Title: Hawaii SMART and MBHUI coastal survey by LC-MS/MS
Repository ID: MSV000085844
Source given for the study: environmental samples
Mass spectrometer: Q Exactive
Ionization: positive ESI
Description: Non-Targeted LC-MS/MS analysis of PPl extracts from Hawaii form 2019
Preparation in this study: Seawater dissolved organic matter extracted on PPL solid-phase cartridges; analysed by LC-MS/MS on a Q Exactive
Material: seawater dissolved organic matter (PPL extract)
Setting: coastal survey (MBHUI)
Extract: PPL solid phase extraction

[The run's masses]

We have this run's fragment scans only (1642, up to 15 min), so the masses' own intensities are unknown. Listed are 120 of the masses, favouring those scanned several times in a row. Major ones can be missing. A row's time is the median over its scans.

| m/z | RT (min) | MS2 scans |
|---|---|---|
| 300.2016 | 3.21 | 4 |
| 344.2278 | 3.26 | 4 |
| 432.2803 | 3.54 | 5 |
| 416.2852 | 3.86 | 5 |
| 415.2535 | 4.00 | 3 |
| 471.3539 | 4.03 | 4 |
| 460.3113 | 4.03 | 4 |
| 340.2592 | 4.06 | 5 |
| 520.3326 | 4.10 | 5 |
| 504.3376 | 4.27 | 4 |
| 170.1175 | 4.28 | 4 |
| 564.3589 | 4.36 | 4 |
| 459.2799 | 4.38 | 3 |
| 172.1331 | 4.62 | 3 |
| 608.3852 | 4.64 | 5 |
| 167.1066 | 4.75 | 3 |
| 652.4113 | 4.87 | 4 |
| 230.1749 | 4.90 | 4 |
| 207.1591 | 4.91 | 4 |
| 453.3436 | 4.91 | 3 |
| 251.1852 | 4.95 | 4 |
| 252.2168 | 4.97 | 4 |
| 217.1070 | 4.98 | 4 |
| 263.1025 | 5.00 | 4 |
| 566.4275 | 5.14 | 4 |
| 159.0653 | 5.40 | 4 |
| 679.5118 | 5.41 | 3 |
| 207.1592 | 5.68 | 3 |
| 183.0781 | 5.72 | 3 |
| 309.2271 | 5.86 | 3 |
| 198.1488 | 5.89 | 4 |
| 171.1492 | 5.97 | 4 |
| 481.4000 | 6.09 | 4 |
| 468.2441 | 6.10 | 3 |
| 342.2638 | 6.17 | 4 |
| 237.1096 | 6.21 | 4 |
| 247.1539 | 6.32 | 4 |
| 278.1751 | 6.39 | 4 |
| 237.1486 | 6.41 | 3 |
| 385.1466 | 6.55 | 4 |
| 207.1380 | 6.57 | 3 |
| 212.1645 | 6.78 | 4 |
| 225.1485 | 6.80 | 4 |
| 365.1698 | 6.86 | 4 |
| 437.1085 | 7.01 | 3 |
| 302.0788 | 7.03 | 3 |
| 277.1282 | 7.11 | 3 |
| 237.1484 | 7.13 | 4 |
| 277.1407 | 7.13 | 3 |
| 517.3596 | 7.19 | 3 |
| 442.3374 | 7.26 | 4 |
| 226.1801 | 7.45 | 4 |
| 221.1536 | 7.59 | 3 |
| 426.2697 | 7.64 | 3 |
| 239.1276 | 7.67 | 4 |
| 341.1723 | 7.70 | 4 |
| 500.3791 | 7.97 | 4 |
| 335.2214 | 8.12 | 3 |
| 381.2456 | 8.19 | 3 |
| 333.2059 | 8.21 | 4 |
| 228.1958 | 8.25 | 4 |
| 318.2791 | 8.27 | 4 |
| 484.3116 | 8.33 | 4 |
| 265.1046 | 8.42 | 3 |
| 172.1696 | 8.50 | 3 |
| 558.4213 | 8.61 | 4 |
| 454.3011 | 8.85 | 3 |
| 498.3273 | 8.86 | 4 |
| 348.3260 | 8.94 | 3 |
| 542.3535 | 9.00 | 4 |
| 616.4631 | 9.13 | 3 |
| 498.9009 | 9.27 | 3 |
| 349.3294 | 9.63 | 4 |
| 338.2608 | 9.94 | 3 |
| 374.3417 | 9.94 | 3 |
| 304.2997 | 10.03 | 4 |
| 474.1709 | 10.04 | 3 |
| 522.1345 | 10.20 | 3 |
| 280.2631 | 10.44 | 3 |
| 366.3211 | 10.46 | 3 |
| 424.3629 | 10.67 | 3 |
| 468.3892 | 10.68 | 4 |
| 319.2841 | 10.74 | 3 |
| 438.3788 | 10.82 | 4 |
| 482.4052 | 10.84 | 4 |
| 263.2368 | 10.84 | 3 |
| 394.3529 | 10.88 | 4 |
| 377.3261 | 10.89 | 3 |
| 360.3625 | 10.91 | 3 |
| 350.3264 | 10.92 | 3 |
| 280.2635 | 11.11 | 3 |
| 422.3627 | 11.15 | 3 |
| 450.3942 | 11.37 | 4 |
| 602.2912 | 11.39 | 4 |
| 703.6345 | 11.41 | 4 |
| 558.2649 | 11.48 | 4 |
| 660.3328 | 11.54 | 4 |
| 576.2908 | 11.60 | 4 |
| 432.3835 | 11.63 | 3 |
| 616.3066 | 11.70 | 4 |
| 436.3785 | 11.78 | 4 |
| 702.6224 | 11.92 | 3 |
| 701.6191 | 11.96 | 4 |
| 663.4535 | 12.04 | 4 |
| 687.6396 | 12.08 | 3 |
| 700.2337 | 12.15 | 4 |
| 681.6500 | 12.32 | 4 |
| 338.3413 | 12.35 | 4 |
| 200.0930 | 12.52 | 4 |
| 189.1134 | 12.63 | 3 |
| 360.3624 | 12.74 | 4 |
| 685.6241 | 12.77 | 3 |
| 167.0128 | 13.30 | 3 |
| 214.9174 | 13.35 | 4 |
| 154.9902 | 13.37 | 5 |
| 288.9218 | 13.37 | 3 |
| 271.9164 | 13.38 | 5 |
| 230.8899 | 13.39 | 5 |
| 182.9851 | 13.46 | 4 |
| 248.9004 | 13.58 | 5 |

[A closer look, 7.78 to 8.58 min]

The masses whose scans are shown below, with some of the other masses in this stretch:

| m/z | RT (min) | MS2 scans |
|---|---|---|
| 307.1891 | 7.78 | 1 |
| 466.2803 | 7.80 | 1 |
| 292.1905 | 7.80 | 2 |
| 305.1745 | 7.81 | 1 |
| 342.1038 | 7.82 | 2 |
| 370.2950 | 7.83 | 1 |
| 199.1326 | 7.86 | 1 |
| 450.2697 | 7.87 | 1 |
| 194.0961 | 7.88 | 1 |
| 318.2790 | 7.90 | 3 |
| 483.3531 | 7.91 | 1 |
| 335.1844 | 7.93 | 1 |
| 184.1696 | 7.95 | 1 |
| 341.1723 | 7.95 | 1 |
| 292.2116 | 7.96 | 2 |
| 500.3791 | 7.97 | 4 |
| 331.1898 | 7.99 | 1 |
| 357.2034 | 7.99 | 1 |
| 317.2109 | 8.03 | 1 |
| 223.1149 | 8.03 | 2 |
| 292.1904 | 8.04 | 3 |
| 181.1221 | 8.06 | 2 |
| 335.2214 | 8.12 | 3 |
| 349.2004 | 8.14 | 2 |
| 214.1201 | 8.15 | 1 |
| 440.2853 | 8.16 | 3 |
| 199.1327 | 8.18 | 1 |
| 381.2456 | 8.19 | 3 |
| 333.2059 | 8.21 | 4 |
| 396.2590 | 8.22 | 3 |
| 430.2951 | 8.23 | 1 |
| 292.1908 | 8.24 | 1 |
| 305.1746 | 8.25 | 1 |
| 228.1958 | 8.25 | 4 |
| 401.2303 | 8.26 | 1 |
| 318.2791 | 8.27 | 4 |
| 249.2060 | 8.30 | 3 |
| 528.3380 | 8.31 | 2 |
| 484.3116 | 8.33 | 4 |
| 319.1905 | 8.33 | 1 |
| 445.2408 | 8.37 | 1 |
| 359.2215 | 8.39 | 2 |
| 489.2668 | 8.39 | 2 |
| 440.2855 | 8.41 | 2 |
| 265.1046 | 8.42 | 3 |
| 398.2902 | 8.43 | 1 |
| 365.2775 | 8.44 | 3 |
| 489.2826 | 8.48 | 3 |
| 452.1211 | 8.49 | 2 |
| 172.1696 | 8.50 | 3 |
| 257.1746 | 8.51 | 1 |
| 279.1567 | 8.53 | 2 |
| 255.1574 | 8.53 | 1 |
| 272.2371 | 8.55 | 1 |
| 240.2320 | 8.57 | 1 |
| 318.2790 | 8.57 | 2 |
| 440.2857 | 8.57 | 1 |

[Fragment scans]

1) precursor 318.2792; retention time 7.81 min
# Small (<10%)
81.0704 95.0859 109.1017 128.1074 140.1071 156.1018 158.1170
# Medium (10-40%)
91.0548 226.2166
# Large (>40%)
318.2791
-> Composition C21H36NO+; not identified further. Estimated probability 1.00. Class: Benzene and substituted derivatives.
Peak formulas, by exact mass:
- 81.0704: C6H9+
- 91.0548: C7H7+
- 95.0859: C7H11+
- 109.1017: C8H13+
- 128.1074: C7H14NO+
- 140.1071: C8H14NO+
- 226.2166: C14H28NO+ (C7H8 lost)
- 318.2791: C21H36NO+ precursor

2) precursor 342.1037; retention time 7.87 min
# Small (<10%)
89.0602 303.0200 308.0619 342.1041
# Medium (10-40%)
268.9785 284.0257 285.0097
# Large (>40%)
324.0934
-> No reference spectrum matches. No confident formula. Mass differences fit H2O to 324.0934. Low-mass fragments fit 89.0602 C4H9O2+.

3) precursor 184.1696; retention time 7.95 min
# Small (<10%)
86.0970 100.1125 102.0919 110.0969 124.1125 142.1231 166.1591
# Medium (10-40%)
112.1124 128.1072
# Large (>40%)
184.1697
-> C11H22NO+; most likely C11H21NO as [M+H]+. No structure assigned. Estimated probability 0.97.
Peak formulas, by exact mass:
- 86.0970: C5H12N+ (C6H10O lost)
- 100.1125: C6H14N+ (C5H8O lost)
- 102.0919: C5H12NO+ (C6H10 lost)
- 110.0969: C7H12N+ (C4H10O lost)
- 112.1124: C7H14N+ (C4H8O lost)
- 124.1125: C8H14N+ (C3H8O lost)
- 128.1072: C7H14NO+ (C4H8 lost)
- 142.1231: C8H16NO+ (C3H6 lost)
- 166.1591: C11H20N+ (H2O lost)
- 184.1697: C11H22NO+ precursor

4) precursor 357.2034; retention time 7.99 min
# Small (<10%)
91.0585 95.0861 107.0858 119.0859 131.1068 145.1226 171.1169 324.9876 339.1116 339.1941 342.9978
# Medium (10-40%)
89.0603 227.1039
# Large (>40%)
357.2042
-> C20H30NaO4+; most likely C20H30O4 as [M+Na]+. No structure assigned. Estimated probability 0.94.
Peak formulas, by exact mass:
- 95.0861: C7H11+
- 107.0858: C8H11+
- 119.0859: C9H11+
- 131.1068: C7H15O2+
- 145.1226: C8H17O2+
- 171.1169: C13H15+
- 339.1941: C20H28NaO3+ (H2O lost)
- 357.2042: C20H30NaO4+ precursor

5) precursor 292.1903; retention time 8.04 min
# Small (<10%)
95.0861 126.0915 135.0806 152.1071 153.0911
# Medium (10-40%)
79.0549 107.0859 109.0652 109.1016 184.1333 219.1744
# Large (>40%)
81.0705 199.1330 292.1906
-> Composition C17H26NO3+; not identified further. Estimated probability 0.97.
Peak formulas, by exact mass:
- 79.0549: C6H7+
- 81.0705: C6H9+
- 95.0861: C7H11+
- 107.0859: C8H11+
- 109.0652: C7H9O+
- 109.1016: C8H13+
- 126.0915: C7H12NO+
- 135.0806: C9H11O+
- 152.1071: C9H14NO+
- 153.0911: C9H13O2+
- 184.1333: C10H18NO2+
- 199.1330: C11H19O3+ (C6H7N lost)
- 219.1744: C15H23O+ (C2H3NO2 lost)
- 292.1906: C17H26NO3+ precursor

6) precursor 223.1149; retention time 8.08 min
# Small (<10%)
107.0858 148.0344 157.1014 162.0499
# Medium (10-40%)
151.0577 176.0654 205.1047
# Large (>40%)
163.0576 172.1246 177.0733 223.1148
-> Composition C13H19OS+; not identified further. Estimated probability 1.00. Class: Thiophenols.
Peak formulas, by exact mass:
- 107.0858: C8H11+
- 151.0577: C9H11S+ (C4H8O lost)
- 157.1014: C12H13+
- 163.0576: C10H11S+ (C3H8O lost)
- 172.1246: C13H16+•
- 176.0654: C11H12S+•
- 177.0733: C11H13S+ (C2H6O lost)
- 205.1047: C13H17S+ (H2O lost)
- 223.1148: C13H19OS+ precursor

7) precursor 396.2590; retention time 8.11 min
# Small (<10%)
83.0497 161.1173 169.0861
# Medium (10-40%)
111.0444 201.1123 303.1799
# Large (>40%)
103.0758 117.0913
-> C18H38NO8+; most likely C18H34O8 as [M+NH4]+. No structure assigned. Estimated probability 0.98.
Chance of each structure for C18H34O8 [M+NH4]+:
- COCCOCCCOC(=O)CCCCC(=O)OCCCOCCOC (in silico) (0.15)
- other (0.85)
Peak formulas, by exact mass:
- 83.0497: C5H7O+
- 103.0758: C5H11O2+
- 111.0444: C6H7O2+
- 117.0913: C6H13O2+
- 161.1173: C8H17O3+
- 169.0861: C9H13O3+
- 201.1123: C10H17O4+

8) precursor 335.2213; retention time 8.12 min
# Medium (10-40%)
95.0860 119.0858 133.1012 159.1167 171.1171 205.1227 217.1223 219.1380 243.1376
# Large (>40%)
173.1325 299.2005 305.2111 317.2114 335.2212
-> C20H31O4+; most likely C20H30O4 as [M+H]+. No structure assigned. Estimated probability 0.82.
Peak formulas, by exact mass:
- 95.0860: C7H11+
- 119.0858: C9H11+
- 133.1012: C10H13+
- 159.1167: C12H15+
- 171.1171: C13H15+
- 173.1325: C13H17+
- 205.1227: C13H17O2+
- 217.1223: C14H17O2+
- 219.1380: C14H19O2+
- 299.2005: C20H27O2+ (2 H2O lost)
- 305.2111: C19H29O3+ (CH2O lost)
- 317.2114: C20H29O3+ (H2O lost)
- 335.2212: C20H31O4+ precursor

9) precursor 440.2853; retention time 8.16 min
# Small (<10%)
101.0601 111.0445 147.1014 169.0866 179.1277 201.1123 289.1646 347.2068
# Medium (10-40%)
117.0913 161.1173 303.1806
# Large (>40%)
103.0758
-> C20H42NO9+; most likely C20H38O9 as [M+NH4]+. No structure assigned. Estimated probability 0.98.
Peak formulas, by exact mass:
- 101.0601: C5H9O2+
- 103.0758: C5H11O2+
- 111.0445: C6H7O2+
- 117.0913: C6H13O2+
- 147.1014: C7H15O3+
- 161.1173: C8H17O3+
- 169.0866: C9H13O3+
- 179.1277: C8H19O4+
- 201.1123: C10H17O4+
- 347.2068: C17H31O7+

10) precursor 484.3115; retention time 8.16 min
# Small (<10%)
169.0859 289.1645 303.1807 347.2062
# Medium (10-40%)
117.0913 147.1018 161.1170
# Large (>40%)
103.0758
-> C22H46NO10+; most likely C22H42O10 as [M+NH4]+. No structure assigned. Estimated probability 0.91.
Peak formulas, by exact mass:
- 103.0758: C5H11O2+
- 117.0913: C6H13O2+
- 147.1018: C7H15O3+
- 161.1170: C8H17O3+
- 169.0859: C9H13O3+

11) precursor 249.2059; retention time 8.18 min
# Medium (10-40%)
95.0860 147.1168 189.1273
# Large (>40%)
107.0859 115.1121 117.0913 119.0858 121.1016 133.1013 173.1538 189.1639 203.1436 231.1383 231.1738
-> C13H29O4+; most likely C13H28O4 as [M+H]+. No structure assigned. Estimated probability 0.91. Class: Organooxygen compounds.
Peak formulas, by exact mass:
- 95.0860: C7H11+
- 107.0859: C8H11+
- 115.1121: C7H15O+
- 117.0913: C6H13O2+
- 119.0858: C9H11+
- 121.1016: C9H13+
- 133.1013: C10H13+
- 147.1168: C11H15+
- 173.1538: C10H21O2+ (C3H8O2 lost)

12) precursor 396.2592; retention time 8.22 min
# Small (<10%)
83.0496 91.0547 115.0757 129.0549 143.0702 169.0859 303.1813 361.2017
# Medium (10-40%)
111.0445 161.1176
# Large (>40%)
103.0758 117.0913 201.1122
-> C18H38NO8+; most likely C18H34O8 as [M+NH4]+. No structure assigned. Estimated probability 0.97.
Chance of each structure for C18H34O8 [M+NH4]+:
- COCCOCCCOC(=O)CCCCC(=O)OCCCOCCOC (in silico) (0.15)
- other (0.85)
Peak formulas, by exact mass:
- 83.0496: C5H7O+
- 91.0547: C7H7+
- 103.0758: C5H11O2+
- 111.0445: C6H7O2+
- 115.0757: C6H11O2+
- 117.0913: C6H13O2+
- 129.0549: C6H9O3+
- 143.0702: C7H11O3+
- 161.1176: C8H17O3+
- 169.0859: C9H13O3+
- 201.1122: C10H17O4+
- 303.1813: C15H27O6+

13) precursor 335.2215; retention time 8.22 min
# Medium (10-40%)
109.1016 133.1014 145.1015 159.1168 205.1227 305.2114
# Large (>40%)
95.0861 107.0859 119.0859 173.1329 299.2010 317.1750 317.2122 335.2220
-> C20H31O4+; most likely C20H30O4 as [M+H]+. No structure assigned. Estimated probability 0.79.
Peak formulas, by exact mass:
- 95.0861: C7H11+
- 107.0859: C8H11+
- 109.1016: C8H13+
- 119.0859: C9H11+
- 133.1014: C10H13+
- 145.1015: C11H13+
- 159.1168: C12H15+
- 173.1329: C13H17+
- 205.1227: C13H17O2+
- 299.2010: C20H27O2+ (2 H2O lost)
- 305.2114: C19H29O3+ (CH2O lost)
- 317.2122: C20H29O3+ (H2O lost)
- 335.2220: C20H31O4+ precursor

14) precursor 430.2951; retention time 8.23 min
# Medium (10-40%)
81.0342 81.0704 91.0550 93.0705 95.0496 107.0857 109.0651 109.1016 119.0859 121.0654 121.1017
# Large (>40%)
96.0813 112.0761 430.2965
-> Composition C26H40NO4+; not identified further. Estimated probability 1.00.
Peak formulas, by exact mass:
- 81.0342: C5H5O+
- 81.0704: C6H9+
- 91.0550: C7H7+
- 93.0705: C7H9+
- 95.0496: C6H7O+
- 96.0813: C6H10N+
- 107.0857: C8H11+
- 109.0651: C7H9O+
- 109.1016: C8H13+
- 112.0761: C6H10NO+
- 119.0859: C9H11+
- 121.0654: C8H9O+
- 121.1017: C9H13+
- 430.2965: C26H40NO4+ precursor

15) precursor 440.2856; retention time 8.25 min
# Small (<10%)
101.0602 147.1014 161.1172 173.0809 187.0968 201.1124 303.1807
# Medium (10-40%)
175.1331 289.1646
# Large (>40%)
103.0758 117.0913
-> C20H42NO9+; most likely C20H38O9 as [M+NH4]+. No structure assigned. Estimated probability 0.96.
Peak formulas, by exact mass:
- 101.0602: C5H9O2+
- 103.0758: C5H11O2+
- 117.0913: C6H13O2+
- 147.1014: C7H15O3+
- 161.1172: C8H17O3+
- 173.0809: C8H13O4+
- 175.1331: C9H19O3+
- 187.0968: C9H15O4+
- 201.1124: C10H17O4+

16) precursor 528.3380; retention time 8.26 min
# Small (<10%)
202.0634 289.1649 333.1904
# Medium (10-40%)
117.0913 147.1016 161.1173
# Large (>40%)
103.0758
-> C24H50NO11+; most likely C24H46O11 as [M+NH4]+. No structure assigned. Estimated probability 0.99.
Peak formulas, by exact mass:
- 103.0758: C5H11O2+
- 117.0913: C6H13O2+
- 147.1016: C7H15O3+
- 161.1173: C8H17O3+
- 289.1649: C14H25O6+

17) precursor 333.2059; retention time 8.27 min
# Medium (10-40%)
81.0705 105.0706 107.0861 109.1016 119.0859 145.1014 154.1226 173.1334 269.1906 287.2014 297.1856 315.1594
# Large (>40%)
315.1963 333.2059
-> Composition C20H29O4+; not identified further. Estimated probability 1.00.
Peak formulas, by exact mass:
- 81.0705: C6H9+
- 105.0706: C8H9+
- 107.0861: C8H11+
- 109.1016: C8H13+
- 119.0859: C9H11+
- 145.1014: C11H13+
- 173.1334: C13H17+
- 269.1906: C19H25O+ (CH2O2 + H2O lost)
- 287.2014: C19H27O2+ (CH2O2 lost)
- 297.1856: C20H25O2+ (2 H2O lost)
- 315.1963: C20H27O3+ (H2O lost)
- 333.2059: C20H29O4+ precursor

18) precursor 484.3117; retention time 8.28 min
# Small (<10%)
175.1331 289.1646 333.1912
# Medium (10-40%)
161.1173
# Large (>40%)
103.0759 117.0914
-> C22H46NO10+; most likely C22H42O10 as [M+NH4]+. No structure assigned. Estimated probability 0.96.
Peak formulas, by exact mass:
- 103.0759: C5H11O2+
- 117.0914: C6H13O2+
- 161.1173: C8H17O3+
- 175.1331: C9H19O3+

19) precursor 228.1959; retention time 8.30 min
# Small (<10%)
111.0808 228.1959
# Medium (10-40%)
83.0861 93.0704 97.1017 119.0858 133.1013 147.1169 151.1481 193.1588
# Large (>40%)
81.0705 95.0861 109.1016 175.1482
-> Composition C13H26NO2+; not identified further. Estimated probability 1.00.
Peak formulas, by exact mass:
- 81.0705: C6H9+
- 83.0861: C6H11+
- 93.0704: C7H9+
- 95.0861: C7H11+
- 97.1017: C7H13+
- 109.1016: C8H13+
- 111.0808: C7H11O+
- 119.0858: C9H11+
- 133.1013: C10H13+
- 147.1169: C11H15+
- 151.1481: C11H19+ (C2H7NO2 lost)
- 175.1482: C13H19+ (2 H2O + NH3 lost)
- 193.1588: C13H21O+ (H2O + NH3 lost)
- 228.1959: C13H26NO2+ precursor

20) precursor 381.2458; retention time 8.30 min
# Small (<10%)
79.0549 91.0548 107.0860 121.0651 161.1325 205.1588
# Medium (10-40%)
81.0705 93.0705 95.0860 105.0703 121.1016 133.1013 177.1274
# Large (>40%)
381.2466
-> Level 4: C22H37O3S+.
Peak formulas, by exact mass:
- 79.0549: C6H7+
- 81.0705: C6H9+
- 91.0548: C7H7+
- 93.0705: C7H9+
- 95.0860: C7H11+
- 105.0703: C8H9+
- 107.0860: C8H11+
- 121.0651: C8H9O+
- 121.1016: C9H13+
- 133.1013: C10H13+
- 161.1325: C12H17+
- 177.1274: C12H17O+
- 205.1588: C14H21O+
- 381.2466: C22H37O3S+ precursor

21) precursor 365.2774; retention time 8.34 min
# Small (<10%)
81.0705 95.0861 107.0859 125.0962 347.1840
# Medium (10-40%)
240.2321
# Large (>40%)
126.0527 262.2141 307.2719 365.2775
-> Lauramidopropyl betaine, CCCCCCCCCCCC(=O)NCCC[N+](C)(C)CC(=O)[O-] or a close isomer (C19H38N2O3, [M+Na]+). Estimated probability 0.91. Class: Carboxylic acids and derivatives.
Peak formulas, by exact mass:
- 81.0705: C6H9+
- 95.0861: C7H11+
- 107.0859: C8H11+
- 125.0962: C8H13O+
- 126.0527: C4H9NNaO2+
- 240.2321: C15H30NO+
- 262.2141: C15H29NNaO+
- 307.2719: C17H36N2NaO+ (C2H2O2 lost)
- 365.2775: C19H38N2NaO3+ precursor

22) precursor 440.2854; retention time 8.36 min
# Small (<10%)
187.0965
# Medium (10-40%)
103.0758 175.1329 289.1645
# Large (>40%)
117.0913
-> C20H42NO9+; most likely C20H38O9 as [M+NH4]+. No structure assigned. Estimated probability 0.97.
Peak formulas, by exact mass:
- 103.0758: C5H11O2+
- 117.0913: C6H13O2+
- 175.1329: C9H19O3+
- 187.0965: C9H15O4+

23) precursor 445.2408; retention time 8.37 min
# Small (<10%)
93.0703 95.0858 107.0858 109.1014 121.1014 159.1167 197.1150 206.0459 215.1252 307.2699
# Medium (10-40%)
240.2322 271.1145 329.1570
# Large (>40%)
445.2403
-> Elutes with scan 22, and together they fit one molecule, C20H38O9, as [M+NH4]+ there and [M+Na]+ here. So this ion is probably C20H38NaO9+.
Peak formulas, by exact mass:
- 93.0703: C7H9+
- 95.0858: C7H11+
- 107.0858: C8H11+
- 109.1014: C8H13+
- 121.1014: C9H13+
- 159.1167: C12H15+
- 197.1150: C9H18NaO3+
- 215.1252: C9H20NaO4+
- 329.1570: C14H26NaO7+
- 445.2403: C20H38NaO9+ precursor

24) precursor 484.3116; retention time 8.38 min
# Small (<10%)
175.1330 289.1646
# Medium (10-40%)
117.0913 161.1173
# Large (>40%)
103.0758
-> C22H46NO10+; most likely C22H42O10 as [M+NH4]+. No structure assigned. Estimated probability 0.96.
Peak formulas, by exact mass:
- 103.0758: C5H11O2+
- 117.0913: C6H13O2+
- 161.1173: C8H17O3+
- 175.1330: C9H19O3+

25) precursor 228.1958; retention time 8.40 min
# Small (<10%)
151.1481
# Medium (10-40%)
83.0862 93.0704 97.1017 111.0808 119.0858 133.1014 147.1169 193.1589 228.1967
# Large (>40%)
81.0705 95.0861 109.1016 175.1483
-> Composition C13H26NO2+; not identified further. Estimated probability 1.00.
Peak formulas, by exact mass:
- 81.0705: C6H9+
- 83.0862: C6H11+
- 93.0704: C7H9+
- 95.0861: C7H11+
- 97.1017: C7H13+
- 109.1016: C8H13+
- 111.0808: C7H11O+
- 119.0858: C9H11+
- 133.1014: C10H13+
- 147.1169: C11H15+
- 151.1481: C11H19+ (C2H7NO2 lost)
- 175.1483: C13H19+ (2 H2O + NH3 lost)
- 193.1589: C13H21O+ (H2O + NH3 lost)
- 228.1967: C13H26NO2+ precursor

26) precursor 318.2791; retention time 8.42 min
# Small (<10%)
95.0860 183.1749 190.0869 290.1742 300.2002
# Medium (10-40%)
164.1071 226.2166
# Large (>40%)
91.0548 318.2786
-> Composition C21H36NO+; not identified further. Estimated probability 0.99.
Peak formulas, by exact mass:
- 91.0548: C7H7+
- 95.0860: C7H11+
- 164.1071: C10H14NO+
- 183.1749: C12H23O+
- 226.2166: C14H28NO+ (C7H8 lost)
- 318.2786: C21H36NO+ precursor

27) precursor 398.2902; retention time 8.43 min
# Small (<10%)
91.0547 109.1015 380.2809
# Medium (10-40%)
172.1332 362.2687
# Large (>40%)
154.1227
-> C22H40NO5+; most likely C22H39NO5 as [M+H]+. No structure assigned. Estimated probability 0.97. Class: Fatty Acyls.
Chance of each structure for C22H39NO5 [M+H]+:
- O=C(O)CCCCCCCCCCCC(=O)NCC1(CC(=O)O)CCCCC1 (in silico) (0.10)
- other (0.90)
Peak formulas, by exact mass:
- 91.0547: C7H7+
- 109.1015: C8H13+
- 154.1227: C9H16NO+
- 172.1332: C9H18NO2+
- 380.2809: C22H38NO4+ (H2O lost)

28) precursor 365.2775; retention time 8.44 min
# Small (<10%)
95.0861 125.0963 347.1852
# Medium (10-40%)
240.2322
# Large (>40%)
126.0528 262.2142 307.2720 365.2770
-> Lauramidopropyl betaine, CCCCCCCCCCCC(=O)NCCC[N+](C)(C)CC(=O)[O-] or a close isomer (C19H38N2O3, [M+Na]+). Estimated probability 0.92. Class: Carboxylic acids and derivatives.
Peak formulas, by exact mass:
- 95.0861: C7H11+
- 125.0963: C8H13O+
- 126.0528: C4H9NNaO2+
- 240.2322: C15H30NO+
- 262.2142: C15H29NNaO+
- 307.2720: C17H36N2NaO+ (C2H2O2 lost)
- 365.2770: C19H38N2NaO3+ precursor

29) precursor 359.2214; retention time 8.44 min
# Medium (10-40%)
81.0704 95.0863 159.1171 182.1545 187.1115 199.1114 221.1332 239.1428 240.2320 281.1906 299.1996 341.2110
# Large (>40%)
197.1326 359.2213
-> Composition C22H31O4+; not identified further. Estimated probability 1.00.
Peak formulas, by exact mass:
- 81.0704: C6H9+
- 95.0863: C7H11+
- 159.1171: C12H15+
- 187.1115: C13H15O+
- 197.1326: C15H17+
- 199.1114: C14H15O+
- 281.1906: C20H25O+ (C2H6O3 lost)
- 359.2213: C22H31O4+ precursor

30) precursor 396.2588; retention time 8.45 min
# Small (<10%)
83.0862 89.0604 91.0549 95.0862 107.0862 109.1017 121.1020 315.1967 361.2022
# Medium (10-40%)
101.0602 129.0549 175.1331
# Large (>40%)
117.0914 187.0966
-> C18H38NO8+; most likely C18H34O8 as [M+NH4]+. No structure assigned. Estimated probability 0.92.
Peak formulas, by exact mass:
- 83.0862: C6H11+
- 89.0604: C4H9O2+
- 91.0549: C7H7+
- 95.0862: C7H11+
- 101.0602: C5H9O2+
- 107.0862: C8H11+
- 109.1017: C8H13+
- 117.0914: C6H13O2+
- 121.1020: C9H13+
- 129.0549: C6H9O3+
- 175.1331: C9H19O3+
- 187.0966: C9H15O4+

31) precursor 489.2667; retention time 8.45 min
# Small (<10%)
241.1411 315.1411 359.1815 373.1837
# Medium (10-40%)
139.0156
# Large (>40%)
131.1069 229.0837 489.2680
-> This mass peaks at the same time as that of scan 10, and the two masses fit one molecule, C22H42O10, as [M+NH4]+ there and [M+Na]+ here. So this ion is probably C22H42NaO10+.
Peak formulas, by exact mass:
- 131.1069: C7H15O2+
- 241.1411: C11H22NaO4+
- 373.1837: C16H30NaO8+
- 489.2680: C22H42NaO10+ precursor

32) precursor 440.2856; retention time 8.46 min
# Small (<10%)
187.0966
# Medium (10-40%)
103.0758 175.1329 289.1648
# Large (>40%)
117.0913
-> C20H42NO9+; most likely C20H38O9 as [M+NH4]+. No structure assigned. Estimated probability 0.97.
Peak formulas, by exact mass:
- 103.0758: C5H11O2+
- 117.0913: C6H13O2+
- 175.1329: C9H19O3+
- 187.0966: C9H15O4+

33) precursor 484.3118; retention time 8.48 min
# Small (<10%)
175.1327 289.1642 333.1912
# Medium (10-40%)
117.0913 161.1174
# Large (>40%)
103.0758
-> C22H46NO10+; most likely C22H42O10 as [M+NH4]+. No structure assigned. Estimated probability 0.96.
Peak formulas, by exact mass:
- 103.0758: C5H11O2+
- 117.0913: C6H13O2+
- 161.1174: C8H17O3+
- 175.1327: C9H19O3+

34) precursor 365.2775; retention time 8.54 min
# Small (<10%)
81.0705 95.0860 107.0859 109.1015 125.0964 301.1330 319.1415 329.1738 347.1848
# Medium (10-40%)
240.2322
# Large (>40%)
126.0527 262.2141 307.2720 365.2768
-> Lauramidopropyl betaine, CCCCCCCCCCCC(=O)NCCC[N+](C)(C)CC(=O)[O-] or a close isomer (C19H38N2O3, [M+Na]+). Estimated probability 0.90. Class: Carboxylic acids and derivatives.
Peak formulas, by exact mass:
- 81.0705: C6H9+
- 95.0860: C7H11+
- 107.0859: C8H11+
- 109.1015: C8H13+
- 125.0964: C8H13O+
- 126.0527: C4H9NNaO2+
- 240.2322: C15H30NO+
- 262.2141: C15H29NNaO+
- 307.2720: C17H36N2NaO+ (C2H2O2 lost)
- 365.2768: C19H38N2NaO3+ precursor

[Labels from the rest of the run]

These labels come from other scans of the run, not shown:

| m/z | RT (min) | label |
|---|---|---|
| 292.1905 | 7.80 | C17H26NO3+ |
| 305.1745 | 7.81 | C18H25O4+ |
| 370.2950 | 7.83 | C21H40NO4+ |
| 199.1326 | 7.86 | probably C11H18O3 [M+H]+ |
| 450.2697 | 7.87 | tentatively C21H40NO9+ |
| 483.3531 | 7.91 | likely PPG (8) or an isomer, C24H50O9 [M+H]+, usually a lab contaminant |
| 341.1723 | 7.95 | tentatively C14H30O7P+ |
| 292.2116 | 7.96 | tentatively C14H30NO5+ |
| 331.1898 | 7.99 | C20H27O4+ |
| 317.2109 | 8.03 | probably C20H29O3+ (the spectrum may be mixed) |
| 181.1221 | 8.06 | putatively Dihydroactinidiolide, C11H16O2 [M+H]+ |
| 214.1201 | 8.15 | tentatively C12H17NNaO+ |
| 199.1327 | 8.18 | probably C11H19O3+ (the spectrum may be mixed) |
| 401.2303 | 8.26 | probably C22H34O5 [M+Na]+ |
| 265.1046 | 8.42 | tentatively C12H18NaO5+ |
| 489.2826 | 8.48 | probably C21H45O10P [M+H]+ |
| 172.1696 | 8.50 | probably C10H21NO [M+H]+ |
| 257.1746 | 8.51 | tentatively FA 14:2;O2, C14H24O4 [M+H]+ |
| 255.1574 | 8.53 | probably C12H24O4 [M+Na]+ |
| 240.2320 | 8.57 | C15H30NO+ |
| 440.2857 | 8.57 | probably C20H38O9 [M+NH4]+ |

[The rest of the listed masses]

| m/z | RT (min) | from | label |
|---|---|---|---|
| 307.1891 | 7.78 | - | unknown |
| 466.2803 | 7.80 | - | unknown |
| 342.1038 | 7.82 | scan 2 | unknown |
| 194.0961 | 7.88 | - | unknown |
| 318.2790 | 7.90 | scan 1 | C21H36NO+ |
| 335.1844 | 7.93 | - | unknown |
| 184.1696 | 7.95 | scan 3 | probably C11H21NO [M+H]+ |
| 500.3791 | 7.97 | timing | probably [M+NH4]+ of the molecule that gives 483.3531 (likely PPG (8) or an isomer), usually a lab contaminant |
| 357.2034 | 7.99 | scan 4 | probably C20H30O4 [M+Na]+ |
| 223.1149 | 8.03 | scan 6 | C13H19OS+ |
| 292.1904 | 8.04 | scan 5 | C17H26NO3+ |
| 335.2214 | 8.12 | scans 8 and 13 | probably C20H30O4 [M+H]+ |
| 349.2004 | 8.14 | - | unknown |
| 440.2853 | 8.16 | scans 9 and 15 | probably C20H38O9 [M+NH4]+ |
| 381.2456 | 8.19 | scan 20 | C22H37O3S+ |
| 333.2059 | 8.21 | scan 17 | C20H29O4+ |
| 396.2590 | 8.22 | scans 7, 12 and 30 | probably C18H34O8 [M+NH4]+ |
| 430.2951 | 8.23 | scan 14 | C26H40NO4+ |
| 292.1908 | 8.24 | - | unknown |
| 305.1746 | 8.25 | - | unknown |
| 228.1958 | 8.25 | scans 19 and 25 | C13H26NO2+ |
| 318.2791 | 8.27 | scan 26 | C21H36NO+ |
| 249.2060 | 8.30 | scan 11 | probably C13H28O4 [M+H]+ |
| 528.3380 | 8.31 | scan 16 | probably C24H46O11 [M+NH4]+ |
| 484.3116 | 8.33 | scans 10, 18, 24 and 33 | probably C22H42O10 [M+NH4]+ |
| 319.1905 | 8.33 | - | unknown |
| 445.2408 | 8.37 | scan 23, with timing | probably [M+Na]+ of the molecule that gives 440.2855 (C20H38O9) |
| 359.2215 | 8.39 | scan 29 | C22H31O4+ |
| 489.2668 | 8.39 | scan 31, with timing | probably [M+Na]+ of the molecule that gives 484.3116 (C22H42O10) |
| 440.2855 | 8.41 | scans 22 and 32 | probably C20H38O9 [M+NH4]+ |
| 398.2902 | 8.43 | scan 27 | probably C22H39NO5 [M+H]+ |
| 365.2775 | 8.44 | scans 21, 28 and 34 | Lauramidopropyl betaine or an isomer, C19H38N2O3 [M+Na]+, usually a lab contaminant |
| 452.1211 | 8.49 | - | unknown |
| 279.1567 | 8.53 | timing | probably [M+Na]+ of the molecule that gives 257.1746 (tentatively FA 14:2;O2) |
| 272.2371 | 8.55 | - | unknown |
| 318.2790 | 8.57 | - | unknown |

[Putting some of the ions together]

- At 7.91 min, 2 masses probably come from one molecule, likely PPG (8) or an isomer (C24H50O9), usually a lab contaminant: 483.3531 [M+H]+ and 500.3791 [M+NH4]+.
- At 8.33 min, 2 masses probably come from one molecule, C22H42O10: 484.3116 [M+NH4]+ and 489.2668 [M+Na]+.
- At 8.41 min, 2 masses probably come from one molecule, C20H38O9: 440.2855 [M+NH4]+ and 445.2408 [M+Na]+.
- At 8.51 min, 2 masses probably come from one molecule, tentatively FA 14:2;O2 (C14H24O4): 257.1746 [M+H]+ and 279.1567 [M+Na]+.